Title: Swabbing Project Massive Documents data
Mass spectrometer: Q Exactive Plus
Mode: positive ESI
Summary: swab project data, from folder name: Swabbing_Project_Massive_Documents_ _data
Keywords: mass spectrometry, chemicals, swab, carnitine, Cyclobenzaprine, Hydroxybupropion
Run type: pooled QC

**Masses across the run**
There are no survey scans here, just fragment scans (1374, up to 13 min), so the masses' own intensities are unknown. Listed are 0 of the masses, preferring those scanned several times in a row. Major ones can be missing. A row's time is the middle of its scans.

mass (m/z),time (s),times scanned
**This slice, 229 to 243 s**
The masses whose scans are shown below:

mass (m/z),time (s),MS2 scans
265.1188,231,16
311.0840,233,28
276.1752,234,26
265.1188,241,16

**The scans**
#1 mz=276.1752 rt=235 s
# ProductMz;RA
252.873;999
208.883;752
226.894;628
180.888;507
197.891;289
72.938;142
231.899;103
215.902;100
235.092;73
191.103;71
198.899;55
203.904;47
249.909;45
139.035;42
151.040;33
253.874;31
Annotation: Best ion formula, uncertain: C20H22N+. Some main peaks are unassigned, so the spectrum may be mixed.

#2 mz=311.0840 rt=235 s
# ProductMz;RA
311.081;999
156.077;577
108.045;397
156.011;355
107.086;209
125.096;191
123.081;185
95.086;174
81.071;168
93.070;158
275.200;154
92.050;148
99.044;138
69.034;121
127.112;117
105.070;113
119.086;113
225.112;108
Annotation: Tentatively Sulfadimethoxine, COc1cc(NS(=O)(=O)c2ccc(N)cc2)nc(OC)n1 or a related isomer (C12H14N4O4S, [M+H]+). Estimated probability 0.66.
Possible structures for C12H14N4O4S [M+H]+ (probability): 0.44 Sulfadimethoxine, COc1cc(NS(=O)(=O)c2ccc(N)cc2)nc(OC)n1; 0.09 Sulfadoxine, COc1ncnc(NS(=O)(=O)c2ccc(N)cc2)c1OC; 0.47 none of these
Assigned peaks: 69.034 = C4H5O+; 81.071 = C6H9+; 92.050 = C6H6N+; 93.070 = C7H9+; 95.086 = C7H11+; 99.044 = C5H7O2+; 105.070 = C8H9+; 107.086 = C8H11+; 108.045 = C6H6NO+; 119.086 = C9H11+; 123.081 = C8H11O+; 125.096 = C8H13O+; 156.011 = C6H6NO2S+; 156.077 = C6H10N3O2+; 225.112 = C10H15N3O3+•; 311.081 = precursor

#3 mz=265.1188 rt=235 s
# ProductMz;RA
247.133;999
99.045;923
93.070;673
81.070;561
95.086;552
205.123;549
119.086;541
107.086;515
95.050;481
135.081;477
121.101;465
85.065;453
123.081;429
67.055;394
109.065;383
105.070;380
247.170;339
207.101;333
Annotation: Ion formula C13H17N2O4+; adduct and structure open. Estimated probability 0.98. Class: Carboxylic acids and derivatives. This scan alone may not settle the call.
Assigned peaks: 67.055 = C5H7+; 81.070 = C6H9+; 85.065 = C5H9O+; 93.070 = C7H9+; 95.050 = C6H7O+; 95.086 = C7H11+; 99.045 = C5H7O2+; 105.070 = C8H9+; 107.086 = C8H11+; 109.065 = C7H9O+; 119.086 = C9H11+; 121.101 = C9H13+; 123.081 = C8H11O+; 207.101 = C12H15O3+

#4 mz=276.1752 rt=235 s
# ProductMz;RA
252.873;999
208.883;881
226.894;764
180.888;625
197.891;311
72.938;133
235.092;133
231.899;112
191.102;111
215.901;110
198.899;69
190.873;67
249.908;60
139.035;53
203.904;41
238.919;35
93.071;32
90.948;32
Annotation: Best ion formula, uncertain: C20H22N+. Some main peaks are unassigned, so the spectrum may be mixed.

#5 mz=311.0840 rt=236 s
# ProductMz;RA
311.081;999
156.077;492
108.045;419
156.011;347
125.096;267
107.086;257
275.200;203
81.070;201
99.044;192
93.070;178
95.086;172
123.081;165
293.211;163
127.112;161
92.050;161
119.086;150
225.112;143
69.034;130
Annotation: Likely Sulfadimethoxine, COc1cc(NS(=O)(=O)c2ccc(N)cc2)nc(OC)n1 or a close isomer (C12H14N4O4S, [M+H]+). Estimated probability 0.88. Class: Benzene and substituted derivatives. This scan alone may not settle the call.
Possible structures for C12H14N4O4S [M+H]+ (probability): 0.39 Sulfadimethoxine, COc1cc(NS(=O)(=O)c2ccc(N)cc2)nc(OC)n1; 0.08 Sulfadoxine, COc1ncnc(NS(=O)(=O)c2ccc(N)cc2)c1OC; 0.06 sulphamoprine, COc1cc(OC)nc(NS(=O)(=O)c2ccc(N)cc2)n1; 0.47 none of these
Assigned peaks: 69.034 = C4H5O+; 81.070 = C6H9+; 92.050 = C6H6N+; 93.070 = C7H9+; 95.086 = C7H11+; 99.044 = C5H7O2+; 107.086 = C8H11+; 108.045 = C6H6NO+; 119.086 = C9H11+; 123.081 = C8H11O+; 125.096 = C8H13O+; 156.011 = C6H6NO2S+; 156.077 = C6H10N3O2+; 225.112 = C10H15N3O3+•; 311.081 = precursor

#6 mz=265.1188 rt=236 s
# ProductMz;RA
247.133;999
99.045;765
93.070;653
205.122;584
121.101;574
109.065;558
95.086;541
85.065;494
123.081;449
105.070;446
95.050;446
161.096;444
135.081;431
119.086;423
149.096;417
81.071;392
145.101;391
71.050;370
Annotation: Ion formula C13H17N2O4+; adduct and structure open. Estimated probability 0.98. Class: Carboxylic acids and derivatives. This scan alone may not settle the call.
Assigned peaks: 71.050 = C4H7O+; 81.071 = C6H9+; 85.065 = C5H9O+; 93.070 = C7H9+; 95.050 = C6H7O+; 95.086 = C7H11+; 99.045 = C5H7O2+; 105.070 = C8H9+; 109.065 = C7H9O+; 119.086 = C9H11+; 121.101 = C9H13+; 123.081 = C8H11O+; 145.101 = C11H13+; 149.096 = C10H13O+; 161.096 = C11H13O+

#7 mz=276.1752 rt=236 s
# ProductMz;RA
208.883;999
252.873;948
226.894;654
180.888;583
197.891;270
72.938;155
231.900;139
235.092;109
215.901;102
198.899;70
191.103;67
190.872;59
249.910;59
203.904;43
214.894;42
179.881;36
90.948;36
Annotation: Best ion formula, uncertain: C20H22N+. Some main peaks are unassigned, so the spectrum may be mixed.

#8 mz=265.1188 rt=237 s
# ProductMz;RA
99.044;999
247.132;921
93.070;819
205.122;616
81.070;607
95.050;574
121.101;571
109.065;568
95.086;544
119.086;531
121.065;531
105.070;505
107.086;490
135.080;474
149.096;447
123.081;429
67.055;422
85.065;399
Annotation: [M+H]+ of C13H16N2O4, probably Phenylacetylglutamine, NC(=O)CCC(NC(=O)Cc1ccccc1)C(=O)O. Estimated probability 0.75. Class: Carboxylic acids and derivatives. This scan alone may not settle the call.
Possible structures for C13H16N2O4 [M+H]+ (probability): 0.75 Phenylacetylglutamine, NC(=O)CCC(NC(=O)Cc1ccccc1)C(=O)O; 0.25 none of these
Assigned peaks: 67.055 = C5H7+; 81.070 = C6H9+; 85.065 = C5H9O+; 93.070 = C7H9+ (piece *Cc1ccccc1); 95.050 = C6H7O+; 95.086 = C7H11+; 99.044 = C5H7O2+; 105.070 = C8H9+; 107.086 = C8H11+; 109.065 = C7H9O+; 119.086 = C9H11+; 121.065 = C8H9O+ (piece *C(=O)Cc1ccccc1); 121.101 = C9H13+; 123.081 = C8H11O+; 149.096 = C10H13O+

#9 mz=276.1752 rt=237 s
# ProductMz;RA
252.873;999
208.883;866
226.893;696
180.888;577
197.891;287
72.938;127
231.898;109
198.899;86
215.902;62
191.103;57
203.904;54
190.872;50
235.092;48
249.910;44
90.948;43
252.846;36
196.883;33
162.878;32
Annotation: Best ion formula, uncertain: C20H22N+. Some main peaks are unassigned, so the spectrum may be mixed.

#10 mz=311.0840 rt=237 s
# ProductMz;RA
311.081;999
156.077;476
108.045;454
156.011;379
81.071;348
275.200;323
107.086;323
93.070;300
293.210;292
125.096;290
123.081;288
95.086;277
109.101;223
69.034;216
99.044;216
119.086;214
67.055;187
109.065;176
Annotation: Likely Sulfadimethoxine, COc1cc(NS(=O)(=O)c2ccc(N)cc2)nc(OC)n1 or a close isomer (C12H14N4O4S, [M+H]+). Estimated probability 0.87. Class: Benzene and substituted derivatives. This scan alone may not settle the call.
Possible structures for C12H14N4O4S [M+H]+ (probability): 0.39 Sulfadimethoxine, COc1cc(NS(=O)(=O)c2ccc(N)cc2)nc(OC)n1; 0.08 Sulfadoxine, COc1ncnc(NS(=O)(=O)c2ccc(N)cc2)c1OC; 0.06 sulphamoprine, COc1cc(OC)nc(NS(=O)(=O)c2ccc(N)cc2)n1; 0.47 none of these
Assigned peaks: 67.055 = C5H7+; 69.034 = C4H5O+; 81.071 = C6H9+; 93.070 = C7H9+; 95.086 = C7H11+; 99.044 = C5H7O2+; 107.086 = C8H11+; 108.045 = C6H6NO+; 109.065 = C7H9O+; 109.101 = C8H13+; 119.086 = C9H11+; 123.081 = C8H11O+; 125.096 = C8H13O+; 156.011 = C6H6NO2S+; 156.077 = C6H10N3O2+; 311.081 = precursor

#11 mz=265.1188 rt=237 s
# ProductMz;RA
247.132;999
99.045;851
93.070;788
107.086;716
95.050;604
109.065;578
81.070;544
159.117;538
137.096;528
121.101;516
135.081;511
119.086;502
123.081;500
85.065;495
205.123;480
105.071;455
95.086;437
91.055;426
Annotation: Ion formula C13H17N2O4+; adduct and structure open. Estimated probability 0.98. Class: Carboxylic acids and derivatives. This scan alone may not settle the call.
Assigned peaks: 81.070 = C6H9+; 85.065 = C5H9O+; 91.055 = C7H7+; 93.070 = C7H9+; 95.050 = C6H7O+; 95.086 = C7H11+; 99.045 = C5H7O2+; 105.071 = C8H9+; 107.086 = C8H11+; 109.065 = C7H9O+; 119.086 = C9H11+; 121.101 = C9H13+; 123.081 = C8H11O+; 137.096 = C9H13O+; 159.117 = C12H15+

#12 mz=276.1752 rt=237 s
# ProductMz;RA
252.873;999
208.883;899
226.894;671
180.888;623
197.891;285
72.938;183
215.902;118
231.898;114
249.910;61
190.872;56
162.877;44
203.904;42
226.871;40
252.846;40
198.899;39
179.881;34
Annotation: Best ion formula, uncertain: C20H22N+. Some main peaks are unassigned, so the spectrum may be mixed.

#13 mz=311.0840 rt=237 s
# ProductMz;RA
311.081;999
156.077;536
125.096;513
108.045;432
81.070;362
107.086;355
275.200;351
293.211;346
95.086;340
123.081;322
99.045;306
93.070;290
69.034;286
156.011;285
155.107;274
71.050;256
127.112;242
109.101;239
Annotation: Likely Sulfadimethoxine, COc1cc(NS(=O)(=O)c2ccc(N)cc2)nc(OC)n1 or a close isomer (C12H14N4O4S, [M+H]+). Estimated probability 0.86. Class: Benzene and substituted derivatives. This scan alone may not settle the call.
Possible structures for C12H14N4O4S [M+H]+ (probability): 0.39 Sulfadimethoxine, COc1cc(NS(=O)(=O)c2ccc(N)cc2)nc(OC)n1; 0.08 Sulfadoxine, COc1ncnc(NS(=O)(=O)c2ccc(N)cc2)c1OC; 0.06 sulphamoprine, COc1cc(OC)nc(NS(=O)(=O)c2ccc(N)cc2)n1; 0.47 none of these
Assigned peaks: 69.034 = C4H5O+; 71.050 = C4H7O+; 81.070 = C6H9+; 93.070 = C7H9+; 95.086 = C7H11+; 99.045 = C5H7O2+; 107.086 = C8H11+; 108.045 = C6H6NO+; 109.101 = C8H13+; 123.081 = C8H11O+; 125.096 = C8H13O+; 155.107 = C9H15O2+; 156.011 = C6H6NO2S+; 156.077 = C6H10N3O2+; 311.081 = precursor

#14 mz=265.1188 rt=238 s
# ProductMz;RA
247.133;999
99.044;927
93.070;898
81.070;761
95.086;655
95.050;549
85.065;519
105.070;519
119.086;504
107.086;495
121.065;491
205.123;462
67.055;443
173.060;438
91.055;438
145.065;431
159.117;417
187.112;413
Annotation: Ion formula C13H17N2O4+; adduct and structure open. Estimated probability 0.98. Class: Carboxylic acids and derivatives. This scan alone may not settle the call.
Assigned peaks: 67.055 = C5H7+; 81.070 = C6H9+; 85.065 = C5H9O+; 91.055 = C7H7+; 93.070 = C7H9+; 95.050 = C6H7O+; 95.086 = C7H11+; 99.044 = C5H7O2+; 105.070 = C8H9+; 107.086 = C8H11+; 119.086 = C9H11+; 121.065 = C8H9O+; 145.065 = C10H9O+; 159.117 = C12H15+; 173.060 = C11H9O2+

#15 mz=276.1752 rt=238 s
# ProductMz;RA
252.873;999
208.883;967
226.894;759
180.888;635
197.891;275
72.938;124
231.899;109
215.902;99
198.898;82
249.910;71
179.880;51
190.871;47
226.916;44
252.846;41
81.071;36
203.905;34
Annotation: Best ion formula, uncertain: C20H22N+. Some main peaks are unassigned, so the spectrum may be mixed.

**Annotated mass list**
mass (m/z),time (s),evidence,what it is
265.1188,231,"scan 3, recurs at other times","probably C13H17N2O4+ (perhaps background, or a peak's tail)"
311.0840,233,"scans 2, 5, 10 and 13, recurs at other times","likely Sulfadimethoxine or an isomer, C12H14N4O4S [M+H]+, often an added standard (perhaps background, or a peak's tail)"
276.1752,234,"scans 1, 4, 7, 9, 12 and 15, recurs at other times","tentatively C20H22N+ (the spectrum may be mixed) (perhaps background, or a peak's tail)"
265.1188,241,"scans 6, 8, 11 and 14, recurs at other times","likely Phenylacetylglutamine, C13H16N2O4 [M+H]+ (perhaps background, or a peak's tail)"